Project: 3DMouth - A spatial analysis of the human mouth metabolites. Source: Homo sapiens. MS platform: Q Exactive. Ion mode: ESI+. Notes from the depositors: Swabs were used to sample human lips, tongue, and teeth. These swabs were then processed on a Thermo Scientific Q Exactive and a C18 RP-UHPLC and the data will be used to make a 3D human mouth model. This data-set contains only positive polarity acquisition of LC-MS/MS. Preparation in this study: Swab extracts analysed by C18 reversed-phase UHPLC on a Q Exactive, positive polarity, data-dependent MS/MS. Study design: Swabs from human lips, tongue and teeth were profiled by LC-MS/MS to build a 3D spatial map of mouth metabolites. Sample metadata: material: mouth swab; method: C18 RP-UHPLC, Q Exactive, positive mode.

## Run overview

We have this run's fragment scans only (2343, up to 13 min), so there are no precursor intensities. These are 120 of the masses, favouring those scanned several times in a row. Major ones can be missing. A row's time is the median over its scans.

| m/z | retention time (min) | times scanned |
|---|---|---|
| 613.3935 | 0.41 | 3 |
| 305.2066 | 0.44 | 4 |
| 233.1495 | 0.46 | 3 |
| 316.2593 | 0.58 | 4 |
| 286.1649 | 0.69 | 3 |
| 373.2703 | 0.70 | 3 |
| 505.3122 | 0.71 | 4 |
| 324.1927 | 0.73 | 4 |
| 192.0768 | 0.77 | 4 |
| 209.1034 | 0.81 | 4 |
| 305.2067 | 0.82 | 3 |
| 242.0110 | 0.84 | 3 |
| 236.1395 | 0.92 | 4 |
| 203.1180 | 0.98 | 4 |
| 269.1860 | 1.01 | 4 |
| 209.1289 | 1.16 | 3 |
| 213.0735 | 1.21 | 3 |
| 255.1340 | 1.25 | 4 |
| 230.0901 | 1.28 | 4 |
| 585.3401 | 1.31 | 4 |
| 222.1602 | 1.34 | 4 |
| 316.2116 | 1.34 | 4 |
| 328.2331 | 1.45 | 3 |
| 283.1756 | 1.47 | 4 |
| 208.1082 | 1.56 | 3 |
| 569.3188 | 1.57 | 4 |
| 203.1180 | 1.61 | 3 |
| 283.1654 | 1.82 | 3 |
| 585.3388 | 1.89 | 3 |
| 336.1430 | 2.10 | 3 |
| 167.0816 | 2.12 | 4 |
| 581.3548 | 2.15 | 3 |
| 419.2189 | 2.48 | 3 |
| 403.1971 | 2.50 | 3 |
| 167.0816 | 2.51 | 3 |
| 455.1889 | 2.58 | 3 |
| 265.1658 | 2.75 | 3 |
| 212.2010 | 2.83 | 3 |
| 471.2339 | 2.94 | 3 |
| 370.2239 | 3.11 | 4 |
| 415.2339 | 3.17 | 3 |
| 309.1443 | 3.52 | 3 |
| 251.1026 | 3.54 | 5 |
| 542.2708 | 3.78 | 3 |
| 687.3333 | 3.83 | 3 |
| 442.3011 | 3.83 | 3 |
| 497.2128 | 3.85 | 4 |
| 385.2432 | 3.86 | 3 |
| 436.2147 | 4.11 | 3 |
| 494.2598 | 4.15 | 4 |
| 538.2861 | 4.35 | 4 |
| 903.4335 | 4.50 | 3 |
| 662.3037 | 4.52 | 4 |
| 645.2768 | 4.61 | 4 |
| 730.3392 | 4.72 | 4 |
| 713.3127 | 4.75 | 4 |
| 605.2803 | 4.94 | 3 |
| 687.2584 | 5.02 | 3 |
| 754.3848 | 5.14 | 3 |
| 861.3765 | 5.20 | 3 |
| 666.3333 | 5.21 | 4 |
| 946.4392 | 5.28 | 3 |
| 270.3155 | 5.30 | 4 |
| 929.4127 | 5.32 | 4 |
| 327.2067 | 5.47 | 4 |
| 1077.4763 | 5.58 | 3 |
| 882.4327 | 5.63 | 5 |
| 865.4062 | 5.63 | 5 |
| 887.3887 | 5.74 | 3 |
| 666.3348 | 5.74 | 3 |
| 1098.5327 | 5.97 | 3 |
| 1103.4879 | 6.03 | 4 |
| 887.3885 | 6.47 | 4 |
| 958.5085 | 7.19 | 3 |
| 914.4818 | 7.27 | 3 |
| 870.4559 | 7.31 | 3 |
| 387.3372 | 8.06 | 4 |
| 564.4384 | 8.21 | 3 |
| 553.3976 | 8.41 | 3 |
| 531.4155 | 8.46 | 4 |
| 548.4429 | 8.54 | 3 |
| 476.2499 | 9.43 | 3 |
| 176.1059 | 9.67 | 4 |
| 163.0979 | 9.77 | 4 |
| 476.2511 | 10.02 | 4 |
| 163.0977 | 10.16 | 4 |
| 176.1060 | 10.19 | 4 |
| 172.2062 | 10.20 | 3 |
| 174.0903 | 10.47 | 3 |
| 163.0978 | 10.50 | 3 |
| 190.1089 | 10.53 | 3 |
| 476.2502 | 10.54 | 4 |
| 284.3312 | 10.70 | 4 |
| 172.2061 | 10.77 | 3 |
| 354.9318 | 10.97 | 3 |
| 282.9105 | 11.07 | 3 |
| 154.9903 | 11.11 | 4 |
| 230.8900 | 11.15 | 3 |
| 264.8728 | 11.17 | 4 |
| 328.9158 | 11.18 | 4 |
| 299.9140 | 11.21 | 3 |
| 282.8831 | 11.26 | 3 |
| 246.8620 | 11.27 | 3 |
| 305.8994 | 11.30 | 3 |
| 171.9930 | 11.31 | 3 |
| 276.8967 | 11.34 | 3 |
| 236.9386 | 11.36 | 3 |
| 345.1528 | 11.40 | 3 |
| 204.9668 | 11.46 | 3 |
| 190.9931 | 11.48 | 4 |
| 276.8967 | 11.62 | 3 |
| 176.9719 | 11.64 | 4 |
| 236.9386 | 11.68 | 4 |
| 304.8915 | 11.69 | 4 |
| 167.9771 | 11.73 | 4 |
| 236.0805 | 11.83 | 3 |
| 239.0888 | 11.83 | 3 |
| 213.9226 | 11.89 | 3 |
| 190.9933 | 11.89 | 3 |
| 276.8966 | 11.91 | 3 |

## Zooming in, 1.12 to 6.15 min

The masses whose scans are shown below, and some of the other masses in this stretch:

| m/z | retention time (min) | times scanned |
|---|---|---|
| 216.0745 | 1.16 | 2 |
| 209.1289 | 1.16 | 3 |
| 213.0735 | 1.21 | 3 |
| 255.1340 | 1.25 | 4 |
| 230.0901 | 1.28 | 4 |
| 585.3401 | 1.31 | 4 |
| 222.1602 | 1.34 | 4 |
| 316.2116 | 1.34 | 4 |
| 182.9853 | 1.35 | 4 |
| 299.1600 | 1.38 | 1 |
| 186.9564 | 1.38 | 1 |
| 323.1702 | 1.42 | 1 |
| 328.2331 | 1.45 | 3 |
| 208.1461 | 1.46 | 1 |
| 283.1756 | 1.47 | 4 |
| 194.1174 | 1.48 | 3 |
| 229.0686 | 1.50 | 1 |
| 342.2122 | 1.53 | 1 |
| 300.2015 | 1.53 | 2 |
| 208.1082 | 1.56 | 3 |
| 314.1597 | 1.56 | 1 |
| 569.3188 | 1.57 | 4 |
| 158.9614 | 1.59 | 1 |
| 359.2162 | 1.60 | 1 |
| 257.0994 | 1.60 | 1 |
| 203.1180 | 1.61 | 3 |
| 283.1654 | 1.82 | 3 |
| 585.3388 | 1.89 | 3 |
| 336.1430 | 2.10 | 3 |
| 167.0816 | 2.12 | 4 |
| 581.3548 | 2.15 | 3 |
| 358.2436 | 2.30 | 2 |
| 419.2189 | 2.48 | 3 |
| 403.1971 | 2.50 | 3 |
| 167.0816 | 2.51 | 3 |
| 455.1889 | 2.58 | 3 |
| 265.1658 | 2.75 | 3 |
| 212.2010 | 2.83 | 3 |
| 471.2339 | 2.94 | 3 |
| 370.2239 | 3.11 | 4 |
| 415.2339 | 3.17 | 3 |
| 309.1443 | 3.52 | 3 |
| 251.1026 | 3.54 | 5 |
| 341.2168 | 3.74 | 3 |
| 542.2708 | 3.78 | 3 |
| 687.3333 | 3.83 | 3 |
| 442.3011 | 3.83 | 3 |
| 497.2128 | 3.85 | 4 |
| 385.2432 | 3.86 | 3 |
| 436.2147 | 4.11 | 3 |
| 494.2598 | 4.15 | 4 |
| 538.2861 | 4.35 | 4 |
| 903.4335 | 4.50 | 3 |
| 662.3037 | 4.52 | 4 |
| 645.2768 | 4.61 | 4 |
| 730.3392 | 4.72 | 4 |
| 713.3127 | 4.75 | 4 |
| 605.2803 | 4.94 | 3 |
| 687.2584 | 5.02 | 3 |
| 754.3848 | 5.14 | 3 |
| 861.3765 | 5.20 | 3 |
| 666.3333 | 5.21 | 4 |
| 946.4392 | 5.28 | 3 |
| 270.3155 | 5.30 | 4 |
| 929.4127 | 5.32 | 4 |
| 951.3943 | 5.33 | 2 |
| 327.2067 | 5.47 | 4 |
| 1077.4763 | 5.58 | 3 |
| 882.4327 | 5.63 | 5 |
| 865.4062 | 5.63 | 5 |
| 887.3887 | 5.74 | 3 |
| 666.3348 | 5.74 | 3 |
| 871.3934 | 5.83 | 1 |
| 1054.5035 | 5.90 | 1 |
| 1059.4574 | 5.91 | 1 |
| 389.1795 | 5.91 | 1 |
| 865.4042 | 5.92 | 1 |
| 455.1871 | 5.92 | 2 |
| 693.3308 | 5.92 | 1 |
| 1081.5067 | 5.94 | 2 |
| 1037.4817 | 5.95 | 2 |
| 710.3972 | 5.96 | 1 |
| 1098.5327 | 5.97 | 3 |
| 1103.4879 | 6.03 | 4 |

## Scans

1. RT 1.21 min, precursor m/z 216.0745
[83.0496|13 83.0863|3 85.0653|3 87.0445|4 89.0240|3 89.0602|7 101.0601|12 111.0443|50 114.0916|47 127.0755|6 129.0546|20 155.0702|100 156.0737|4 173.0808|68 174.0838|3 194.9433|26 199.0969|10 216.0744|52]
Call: The ion is C9H11N3NaO2+. This ion alone may not settle the call. Estimated probability 0.91.
Peaks: m/z 216.0744 C9H11N3NaO2+ precursor | m/z 127.0755 C7H11O2+ (C2N3Na lost) | m/z 111.0443 C6H7O2+ | m/z 101.0601 C5H9O2+ | m/z 87.0445 C4H7O2+ | m/z 83.0496 C5H7O+

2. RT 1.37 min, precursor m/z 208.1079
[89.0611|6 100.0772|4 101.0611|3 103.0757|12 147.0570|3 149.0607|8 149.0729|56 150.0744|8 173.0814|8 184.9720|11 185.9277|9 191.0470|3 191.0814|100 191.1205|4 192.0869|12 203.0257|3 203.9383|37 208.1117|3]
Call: Ion formula probably C10H14N3O2+. A better scan would help confirm this. Much of the strong signal is not assigned to this ion.

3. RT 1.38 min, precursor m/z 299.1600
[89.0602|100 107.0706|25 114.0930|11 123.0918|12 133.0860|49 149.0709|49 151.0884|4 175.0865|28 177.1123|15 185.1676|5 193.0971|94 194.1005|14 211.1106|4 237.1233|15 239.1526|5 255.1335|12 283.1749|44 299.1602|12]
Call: Ion formula probably C14H23N2O5+. A better scan would help confirm this. Estimated probability 0.80.
Peaks: m/z 299.1602 C14H23N2O5+ precursor | m/z 255.1335 C12H19N2O4+ (C2H4O lost) | m/z 237.1233 C12H17N2O3+ (C2H6O2 lost) | m/z 193.0971 C10H13N2O2+ | m/z 177.1123 C8H17O4+ | m/z 149.0709 C8H9N2O+ | m/z 133.0860 C6H13O3+ | m/z 123.0918 C7H11N2+ | m/z 107.0706 C4H11O3+ | m/z 89.0602 C4H9O2+

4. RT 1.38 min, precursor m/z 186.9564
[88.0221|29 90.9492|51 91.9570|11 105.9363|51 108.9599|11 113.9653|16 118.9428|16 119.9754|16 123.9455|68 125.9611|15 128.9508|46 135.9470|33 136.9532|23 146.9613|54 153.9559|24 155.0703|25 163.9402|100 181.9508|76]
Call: Likely inorganic or metal-containing ion. Estimated probability 0.80.

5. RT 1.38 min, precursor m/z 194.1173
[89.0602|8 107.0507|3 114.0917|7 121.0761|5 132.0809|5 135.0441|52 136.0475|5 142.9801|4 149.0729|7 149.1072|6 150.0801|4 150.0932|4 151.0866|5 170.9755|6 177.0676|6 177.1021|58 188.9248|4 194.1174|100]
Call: The ion is C11H16NO2+. Estimated probability 0.98.
Peaks: m/z 194.1174 C11H16NO2+ precursor | m/z 135.0441 C8H7O2+ (C3H9N lost) | m/z 132.0809 C9H10N+ (C2H6O2 lost) | m/z 114.0917 C6H12NO+ (C5H4O lost)

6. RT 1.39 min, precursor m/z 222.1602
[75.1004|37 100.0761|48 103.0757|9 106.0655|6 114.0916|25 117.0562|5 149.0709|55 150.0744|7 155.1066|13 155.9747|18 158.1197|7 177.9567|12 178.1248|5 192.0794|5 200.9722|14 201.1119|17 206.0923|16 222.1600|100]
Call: Ion C12H20N3O+, likely [M+H]+ of C12H19N3O; structure open. Estimated probability 0.99.
Peaks: m/z 222.1600 C12H20N3O+ precursor | m/z 149.0709 C8H9N2O+ (C4H11N lost) | m/z 114.0916 C6H12NO+ | m/z 106.0655 C7H8N+ | m/z 100.0761 C5H10NO+

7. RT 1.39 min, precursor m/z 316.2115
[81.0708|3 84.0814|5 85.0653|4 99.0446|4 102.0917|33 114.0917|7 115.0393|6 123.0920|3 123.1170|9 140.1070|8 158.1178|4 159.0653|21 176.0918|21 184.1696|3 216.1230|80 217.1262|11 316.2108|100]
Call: [M+H]+ of C16H29NO5; best candidate, uncertain: COC(=O)CCC(=O)OCCN1C(C)(C)CC(O)CC1(C)C. Estimated probability 0.63.
Peaks: m/z 316.2108 C16H30NO5+ precursor | m/z 216.1230 C10H18NO4+ | m/z 176.0918 C7H14NO4+ | m/z 159.0653 C7H11O4+ | m/z 158.1178 C8H16NO2+ | m/z 140.1070 C8H14NO+ | m/z 123.1170 C9H15+ | m/z 115.0393 C5H7O3+ | m/z 114.0917 C6H12NO+ | m/z 102.0917 C5H12NO+ | m/z 99.0446 C5H7O2+ | m/z 85.0653 C5H9O+ | m/z 84.0814 C5H10N+
Possible structures for C16H29NO5 [M+H]+ (probability): 0.63 COC(=O)CCC(=O)OCCN1C(C)(C)CC(O)CC1(C)C | 0.06 C=C(CC(=O)OC)OOCCN1C(C)(C)CC(O)CC1(C)C | 0.03 COC(=O)CCC(=O)OCCN1C(C)(C)CCC(O)C1(C)C | 0.28 other

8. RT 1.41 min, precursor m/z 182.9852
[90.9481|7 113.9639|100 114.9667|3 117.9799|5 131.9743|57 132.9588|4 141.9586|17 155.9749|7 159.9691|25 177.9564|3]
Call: Likely inorganic or metal-containing ion. Estimated probability 0.80.

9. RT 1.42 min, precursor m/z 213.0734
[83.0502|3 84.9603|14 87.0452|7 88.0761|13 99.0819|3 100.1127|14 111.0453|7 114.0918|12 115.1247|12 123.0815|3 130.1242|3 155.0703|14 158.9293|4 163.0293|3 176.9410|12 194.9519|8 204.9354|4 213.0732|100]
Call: Ion formula probably C8H14NaO5+. A better scan would help confirm this.

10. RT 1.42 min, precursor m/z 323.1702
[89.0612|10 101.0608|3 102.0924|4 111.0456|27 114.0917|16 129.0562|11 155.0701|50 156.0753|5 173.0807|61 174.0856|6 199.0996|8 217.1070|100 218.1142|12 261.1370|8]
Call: The ion is C14H27O8+. Estimated probability 0.98.
Peaks: m/z 217.1070 C10H17O5+ | m/z 173.0807 C8H13O4+

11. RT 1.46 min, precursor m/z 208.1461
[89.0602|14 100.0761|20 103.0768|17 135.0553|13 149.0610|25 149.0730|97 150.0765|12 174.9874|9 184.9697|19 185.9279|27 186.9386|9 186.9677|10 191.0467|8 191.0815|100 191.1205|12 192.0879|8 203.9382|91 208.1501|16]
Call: Losses from the precursor: NH3 to 191.1205, C3H9N to 149.0730. By mass alone: 100.0761 C5H10NO+. No confident formula. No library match.

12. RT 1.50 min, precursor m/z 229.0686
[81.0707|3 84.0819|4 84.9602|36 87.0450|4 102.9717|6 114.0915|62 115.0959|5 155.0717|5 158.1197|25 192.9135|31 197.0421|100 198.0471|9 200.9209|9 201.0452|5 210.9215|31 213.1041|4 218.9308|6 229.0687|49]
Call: Ion formula probably C8H14NaO6+. The call may need more than this one scan.

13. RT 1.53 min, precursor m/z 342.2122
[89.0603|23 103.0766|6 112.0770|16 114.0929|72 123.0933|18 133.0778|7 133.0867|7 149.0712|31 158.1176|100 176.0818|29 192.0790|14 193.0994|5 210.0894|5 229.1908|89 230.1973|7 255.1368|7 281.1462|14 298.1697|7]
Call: By mass alone: 133.0867 C6H13O3+, 89.0603 C4H9O2+. Commonly read as 89.0603 (polyethylene glycol unit), though other structures fit. No confident formula. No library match.

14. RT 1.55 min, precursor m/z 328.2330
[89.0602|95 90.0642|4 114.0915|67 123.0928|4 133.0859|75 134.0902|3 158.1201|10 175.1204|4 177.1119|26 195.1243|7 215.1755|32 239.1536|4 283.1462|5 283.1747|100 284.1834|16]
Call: Ion formula probably C14H34NO7+. Estimated probability 0.90.
Peaks: m/z 283.1747 C12H27O7+ (C2H7N lost) | m/z 195.1243 C8H19O5+ | m/z 177.1119 C8H17O4+ | m/z 133.0859 C6H13O3+ | m/z 89.0602 C4H9O2+

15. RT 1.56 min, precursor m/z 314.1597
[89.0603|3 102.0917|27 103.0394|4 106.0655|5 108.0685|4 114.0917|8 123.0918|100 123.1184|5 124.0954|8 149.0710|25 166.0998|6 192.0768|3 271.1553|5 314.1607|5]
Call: Ion C16H20N5O2+, likely [M+H]+ of C16H19N5O2; structure open. This ion alone may not settle the call. Estimated probability 0.74.
Peaks: m/z 314.1607 C16H20N5O2+ precursor | m/z 271.1553 C15H19N4O+ (HNCO lost) | m/z 149.0710 C8H9N2O+ | m/z 123.0918 C7H11N2+ | m/z 114.0917 C6H12NO+ | m/z 106.0655 C7H8N+ | m/z 102.0917 C5H12NO+

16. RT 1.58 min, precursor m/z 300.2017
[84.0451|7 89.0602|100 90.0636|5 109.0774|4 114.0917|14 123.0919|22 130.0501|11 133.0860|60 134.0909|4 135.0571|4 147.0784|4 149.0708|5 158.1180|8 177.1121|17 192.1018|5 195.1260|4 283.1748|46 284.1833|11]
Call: [M+NH4]+ of C12H26O7, probably Hexaethylene glycol, OCCOCCOCCOCCOCCOCCO. Estimated probability 0.83.
Peaks: m/z 283.1748 C12H27O7+ (NH3 lost) | m/z 158.1180 C8H16NO2+ | m/z 133.0860 C6H13O3+ | m/z 89.0602 C4H9O2+
Possible structures for C12H26O7 [M+NH4]+ (probability): 0.83 Hexaethylene glycol, OCCOCCOCCOCCOCCOCCO | 0.17 other

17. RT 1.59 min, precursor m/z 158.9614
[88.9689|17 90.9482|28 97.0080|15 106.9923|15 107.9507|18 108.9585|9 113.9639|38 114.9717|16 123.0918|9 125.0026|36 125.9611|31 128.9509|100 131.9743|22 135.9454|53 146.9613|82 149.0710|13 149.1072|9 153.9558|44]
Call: Likely salt cluster ion. Estimated probability 0.80.

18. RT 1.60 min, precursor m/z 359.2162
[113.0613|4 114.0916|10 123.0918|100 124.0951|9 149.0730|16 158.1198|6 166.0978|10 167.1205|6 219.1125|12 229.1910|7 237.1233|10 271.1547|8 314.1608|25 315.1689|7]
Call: By mass alone: 166.0978 C8H12N3O+, 123.0918 C7H11N2+. No confident formula. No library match.

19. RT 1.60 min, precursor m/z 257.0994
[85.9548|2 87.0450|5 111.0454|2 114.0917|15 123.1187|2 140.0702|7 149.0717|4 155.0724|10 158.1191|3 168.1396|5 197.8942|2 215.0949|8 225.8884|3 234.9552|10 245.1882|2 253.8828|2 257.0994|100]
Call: The ion is C10H18NaO6+. This ion alone may not settle the call.

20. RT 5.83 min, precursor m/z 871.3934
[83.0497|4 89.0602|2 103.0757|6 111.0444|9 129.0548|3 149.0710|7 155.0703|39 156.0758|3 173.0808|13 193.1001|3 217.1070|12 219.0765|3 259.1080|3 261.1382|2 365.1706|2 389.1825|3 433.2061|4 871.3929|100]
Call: By mass alone: 111.0444 C6H7O2+, 103.0757 C5H11O2+, 83.0497 C5H7O+. No confident formula. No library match.

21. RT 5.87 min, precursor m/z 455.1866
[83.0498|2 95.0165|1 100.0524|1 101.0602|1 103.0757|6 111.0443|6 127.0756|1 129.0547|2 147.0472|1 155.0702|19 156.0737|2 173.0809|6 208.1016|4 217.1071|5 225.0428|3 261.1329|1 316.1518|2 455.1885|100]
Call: Ion formula probably C20H32NaO10+. This ion alone may not settle the call. Estimated probability 0.67.
Peaks: m/z 455.1885 C20H32NaO10+ precursor | m/z 217.1071 C10H17O5+ | m/z 173.0809 C8H13O4+ | m/z 129.0547 C6H9O3+ | m/z 127.0756 C7H11O2+ | m/z 111.0443 C6H7O2+ | m/z 103.0757 C5H11O2+ | m/z 101.0602 C5H9O2+ | m/z 83.0498 C5H7O+

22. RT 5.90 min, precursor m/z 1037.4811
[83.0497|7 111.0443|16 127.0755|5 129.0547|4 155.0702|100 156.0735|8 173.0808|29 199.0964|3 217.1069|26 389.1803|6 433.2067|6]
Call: Ion formula probably C48H77O24+. Estimated probability 0.85.
Peaks: m/z 433.2067 C20H33O10+ | m/z 389.1803 C18H29O9+ | m/z 217.1069 C10H17O5+ | m/z 173.0808 C8H13O4+ | m/z 127.0755 C7H11O2+ | m/z 111.0443 C6H7O2+ | m/z 83.0497 C5H7O+

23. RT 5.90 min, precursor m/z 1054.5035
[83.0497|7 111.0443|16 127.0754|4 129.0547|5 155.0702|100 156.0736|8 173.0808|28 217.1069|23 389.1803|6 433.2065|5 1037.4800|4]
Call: Ion formula probably C48H80NO24+. Estimated probability 0.69.
Peaks: m/z 1037.4800 C48H77O24+ (NH3 lost) | m/z 433.2065 C20H33O10+ | m/z 389.1803 C18H29O9+ | m/z 217.1069 C10H17O5+ | m/z 173.0808 C8H13O4+ | m/z 129.0547 C6H9O3+ | m/z 127.0754 C7H11O2+ | m/z 111.0443 C6H7O2+ | m/z 83.0497 C5H7O+

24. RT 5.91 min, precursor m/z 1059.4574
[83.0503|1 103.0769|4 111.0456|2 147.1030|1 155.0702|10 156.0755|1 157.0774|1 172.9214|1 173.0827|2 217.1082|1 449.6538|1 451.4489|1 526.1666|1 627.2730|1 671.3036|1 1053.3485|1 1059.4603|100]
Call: Ion formula probably C48H76NaO24+. This ion alone may not settle the call. Estimated probability 0.80.
Peaks: m/z 1059.4603 C48H76NaO24+ precursor | m/z 671.3036 C34H48NaO12+ | m/z 627.2730 C23H47O19+ | m/z 217.1082 C10H17O5+ | m/z 147.1030 C7H15O3+ | m/z 83.0503 C5H7O+

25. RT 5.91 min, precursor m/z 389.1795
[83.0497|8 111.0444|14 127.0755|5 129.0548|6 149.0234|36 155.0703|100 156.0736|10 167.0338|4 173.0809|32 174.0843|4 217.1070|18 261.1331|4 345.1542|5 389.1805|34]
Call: [M+H]+ of C18H28O9; best candidate, uncertain: 1,4,7,14,17-pentaoxacyclotricosane-8,13,18,23-tetrone, O=C1CCCCC(=O)OCCOC(=O)CCCCC(=O)OCCOCCO1. Estimated probability 0.65.
Peaks: m/z 389.1805 C18H29O9+ precursor | m/z 345.1542 C16H25O8+ (C2H4O lost) | m/z 261.1331 C12H21O6+ | m/z 217.1070 C10H17O5+ | m/z 173.0809 C8H13O4+ | m/z 149.0234 C8H5O3+ | m/z 129.0548 C6H9O3+ | m/z 127.0755 C7H11O2+ | m/z 111.0444 C6H7O2+ | m/z 83.0497 C5H7O+
Possible structures for C18H28O9 [M+H]+ (probability): 0.65 1,4,7,14,17-pentaoxacyclotricosane-8,13,18,23-tetrone, O=C1CCCCC(=O)OCCOC(=O)CCCCC(=O)OCCOCCO1 | 0.35 other

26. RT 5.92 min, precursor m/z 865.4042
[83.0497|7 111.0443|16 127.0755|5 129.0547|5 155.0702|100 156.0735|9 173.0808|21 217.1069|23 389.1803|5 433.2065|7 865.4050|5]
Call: Ion formula probably C40H65O20+. Estimated probability 0.81.
Peaks: m/z 865.4050 C40H65O20+ precursor | m/z 433.2065 C20H33O10+ | m/z 389.1803 C18H29O9+ | m/z 217.1069 C10H17O5+ | m/z 173.0808 C8H13O4+ | m/z 129.0547 C6H9O3+ | m/z 127.0755 C7H11O2+ | m/z 111.0443 C6H7O2+ | m/z 83.0497 C5H7O+

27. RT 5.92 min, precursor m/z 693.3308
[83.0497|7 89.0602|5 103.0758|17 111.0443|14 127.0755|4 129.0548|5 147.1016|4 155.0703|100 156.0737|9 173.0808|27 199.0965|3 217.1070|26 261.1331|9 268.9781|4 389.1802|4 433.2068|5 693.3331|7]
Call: Ion C32H53O16+, likely [M+H]+ of C32H52O16; structure open. Estimated probability 0.76.
Peaks: m/z 693.3331 C32H53O16+ precursor | m/z 433.2068 C20H33O10+ | m/z 389.1802 C18H29O9+ | m/z 261.1331 C12H21O6+ | m/z 217.1070 C10H17O5+ | m/z 173.0808 C8H13O4+ | m/z 129.0548 C6H9O3+ | m/z 111.0443 C6H7O2+ | m/z 103.0758 C5H11O2+ | m/z 89.0602 C4H9O2+ | m/z 83.0497 C5H7O+

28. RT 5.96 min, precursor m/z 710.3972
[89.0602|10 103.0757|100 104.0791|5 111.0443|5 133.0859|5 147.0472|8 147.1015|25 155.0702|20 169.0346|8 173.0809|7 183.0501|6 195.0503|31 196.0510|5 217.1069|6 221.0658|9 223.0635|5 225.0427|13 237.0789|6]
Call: By mass alone: 103.0757 C5H11O2+, 89.0602 C4H9O2+. No confident formula. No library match.

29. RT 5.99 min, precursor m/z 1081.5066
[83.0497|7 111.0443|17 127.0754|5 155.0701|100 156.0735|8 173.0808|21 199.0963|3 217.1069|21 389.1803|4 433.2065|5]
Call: Ion formula probably C50H81O25+. Estimated probability 0.56.
Peaks: m/z 433.2065 C20H33O10+ | m/z 389.1803 C18H29O9+ | m/z 217.1069 C10H17O5+ | m/z 173.0808 C8H13O4+ | m/z 127.0754 C7H11O2+ | m/z 111.0443 C6H7O2+ | m/z 83.0497 C5H7O+

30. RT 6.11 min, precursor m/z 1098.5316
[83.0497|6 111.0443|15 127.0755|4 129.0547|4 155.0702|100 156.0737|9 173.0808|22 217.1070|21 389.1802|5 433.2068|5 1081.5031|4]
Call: Ion C50H84NO25+, likely [M+NH4]+ of C50H80O25; structure open. Estimated probability 0.75.
Peaks: m/z 433.2068 C20H33O10+ | m/z 389.1802 C18H29O9+ | m/z 217.1070 C10H17O5+ | m/z 173.0808 C8H13O4+ | m/z 129.0547 C6H9O3+ | m/z 127.0755 C7H11O2+ | m/z 111.0443 C6H7O2+ | m/z 83.0497 C5H7O+

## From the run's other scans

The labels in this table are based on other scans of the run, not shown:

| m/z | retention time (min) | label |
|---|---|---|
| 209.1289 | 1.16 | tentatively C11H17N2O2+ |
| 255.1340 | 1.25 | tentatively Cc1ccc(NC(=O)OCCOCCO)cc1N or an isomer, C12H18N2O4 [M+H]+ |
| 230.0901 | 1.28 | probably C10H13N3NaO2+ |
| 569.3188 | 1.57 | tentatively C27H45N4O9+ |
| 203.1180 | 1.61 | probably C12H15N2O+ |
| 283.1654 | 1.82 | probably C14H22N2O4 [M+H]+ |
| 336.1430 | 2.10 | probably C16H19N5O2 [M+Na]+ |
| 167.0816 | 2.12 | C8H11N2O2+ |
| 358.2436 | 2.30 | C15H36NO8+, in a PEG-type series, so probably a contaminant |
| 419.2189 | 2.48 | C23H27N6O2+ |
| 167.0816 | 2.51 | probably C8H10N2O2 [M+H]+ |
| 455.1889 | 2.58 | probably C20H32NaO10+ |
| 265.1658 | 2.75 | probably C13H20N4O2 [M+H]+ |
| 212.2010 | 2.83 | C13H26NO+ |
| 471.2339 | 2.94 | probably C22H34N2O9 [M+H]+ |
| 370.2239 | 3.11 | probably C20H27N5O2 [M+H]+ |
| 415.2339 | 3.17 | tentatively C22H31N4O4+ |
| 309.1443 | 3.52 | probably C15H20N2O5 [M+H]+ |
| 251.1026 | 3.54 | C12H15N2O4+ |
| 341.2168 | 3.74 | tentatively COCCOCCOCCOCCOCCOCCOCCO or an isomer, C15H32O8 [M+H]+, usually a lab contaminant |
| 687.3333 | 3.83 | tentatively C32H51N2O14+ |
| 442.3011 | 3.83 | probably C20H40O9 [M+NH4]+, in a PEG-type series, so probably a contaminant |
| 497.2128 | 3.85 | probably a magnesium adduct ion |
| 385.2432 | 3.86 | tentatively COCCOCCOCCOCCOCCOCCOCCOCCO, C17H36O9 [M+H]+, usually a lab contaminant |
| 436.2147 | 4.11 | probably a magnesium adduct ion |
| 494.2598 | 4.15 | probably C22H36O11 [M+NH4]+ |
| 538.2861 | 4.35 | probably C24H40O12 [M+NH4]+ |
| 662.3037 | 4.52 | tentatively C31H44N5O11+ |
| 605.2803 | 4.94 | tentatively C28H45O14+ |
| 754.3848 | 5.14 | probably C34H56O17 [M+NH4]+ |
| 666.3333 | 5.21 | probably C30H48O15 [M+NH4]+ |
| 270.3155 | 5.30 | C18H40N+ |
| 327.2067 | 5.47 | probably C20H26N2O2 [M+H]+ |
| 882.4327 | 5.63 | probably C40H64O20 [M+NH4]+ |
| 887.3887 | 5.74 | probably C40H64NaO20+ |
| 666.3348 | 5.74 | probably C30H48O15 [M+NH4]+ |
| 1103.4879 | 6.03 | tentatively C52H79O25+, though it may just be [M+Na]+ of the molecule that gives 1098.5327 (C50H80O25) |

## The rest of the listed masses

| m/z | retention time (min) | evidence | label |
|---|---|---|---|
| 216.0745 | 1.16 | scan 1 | probably C9H11N3NaO2+ |
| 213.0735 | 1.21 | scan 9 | tentatively C8H14NaO5+ |
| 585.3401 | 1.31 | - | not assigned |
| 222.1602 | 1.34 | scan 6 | probably C12H19N3O [M+H]+ |
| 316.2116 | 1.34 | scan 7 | tentatively COC(=O)CCC(=O)OCCN1C(C)(C)CC(O)CC1(C)C, C16H29NO5 [M+H]+, usually a lab contaminant |
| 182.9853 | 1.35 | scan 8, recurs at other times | probably an inorganic or metal-containing ion (perhaps background, or a peak's tail) |
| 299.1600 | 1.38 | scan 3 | tentatively C14H23N2O5+ |
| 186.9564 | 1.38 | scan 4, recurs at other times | probably an inorganic or metal-containing ion (perhaps background, or a peak's tail) |
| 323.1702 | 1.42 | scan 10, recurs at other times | C14H27O8+ (perhaps background, or a peak's tail) |
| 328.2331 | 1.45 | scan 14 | tentatively C14H34NO7+ |
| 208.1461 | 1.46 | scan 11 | not assigned |
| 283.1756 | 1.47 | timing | probably [M+H]+ of the molecule that gives 300.2015 (likely Hexaethylene glycol), usually a lab contaminant |
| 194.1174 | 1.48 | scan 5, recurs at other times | C11H16NO2+ (perhaps background, or a peak's tail) |
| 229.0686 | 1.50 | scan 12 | tentatively C8H14NaO6+ |
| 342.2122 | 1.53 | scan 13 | not assigned |
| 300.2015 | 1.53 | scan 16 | likely Hexaethylene glycol, C12H26O7 [M+NH4]+, usually a lab contaminant |
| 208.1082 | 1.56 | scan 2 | tentatively C10H14N3O2+ (the spectrum may be mixed) |
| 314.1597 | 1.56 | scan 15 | probably C16H19N5O2 [M+H]+ |
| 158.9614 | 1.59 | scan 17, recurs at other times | probably a salt cluster ion (perhaps background, or a peak's tail) |
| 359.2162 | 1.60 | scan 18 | not assigned |
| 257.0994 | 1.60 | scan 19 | probably C10H18NaO6+ |
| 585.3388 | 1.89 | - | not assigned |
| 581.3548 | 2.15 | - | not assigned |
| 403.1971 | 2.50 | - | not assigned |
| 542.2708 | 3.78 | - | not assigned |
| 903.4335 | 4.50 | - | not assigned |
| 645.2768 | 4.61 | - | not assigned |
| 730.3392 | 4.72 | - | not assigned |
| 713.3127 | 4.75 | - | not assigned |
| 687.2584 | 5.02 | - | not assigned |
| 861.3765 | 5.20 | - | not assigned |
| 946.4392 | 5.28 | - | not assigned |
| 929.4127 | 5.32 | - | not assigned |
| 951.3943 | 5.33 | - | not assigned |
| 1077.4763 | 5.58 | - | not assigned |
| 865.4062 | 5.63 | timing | probably [M+H]+ of the molecule that gives 882.4327 (C40H64O20) |
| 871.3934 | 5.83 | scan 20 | not assigned |
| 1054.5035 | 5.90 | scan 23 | tentatively C48H80NO24+ |
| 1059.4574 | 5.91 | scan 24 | tentatively C48H76NaO24+ |
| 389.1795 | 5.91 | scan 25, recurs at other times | tentatively 1,4,7,14,17-pentaoxacyclotricosane-8,13,18,23-tetrone, C18H28O9 [M+H]+, usually a lab contaminant (perhaps background, or a peak's tail) |
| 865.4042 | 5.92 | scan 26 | tentatively C40H65O20+ |
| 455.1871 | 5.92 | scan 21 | tentatively C20H32NaO10+ |
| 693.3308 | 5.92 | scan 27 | probably C32H52O16 [M+H]+ |
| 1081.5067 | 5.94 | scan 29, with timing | probably [M+H]+ of the molecule that gives 1098.5327 (C50H80O25) |
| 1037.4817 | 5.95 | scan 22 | tentatively C48H77O24+ |
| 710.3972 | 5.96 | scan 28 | not assigned |
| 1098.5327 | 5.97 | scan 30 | probably C50H80O25 [M+NH4]+ |

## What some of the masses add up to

- At 1.53 min, 2 masses probably come from one molecule, likely Hexaethylene glycol (C12H26O7), usually a lab contaminant: 300.2015 [M+NH4]+ and 283.1756 [M+H]+.
- At 5.63 min, 2 masses probably come from one molecule, C40H64O20: 882.4327 [M+NH4]+ and 865.4062 [M+H]+.
- At 5.97 min, 2 masses probably come from one molecule, C50H80O25: 1098.5327 [M+NH4]+ and 1081.5067 [M+H]+.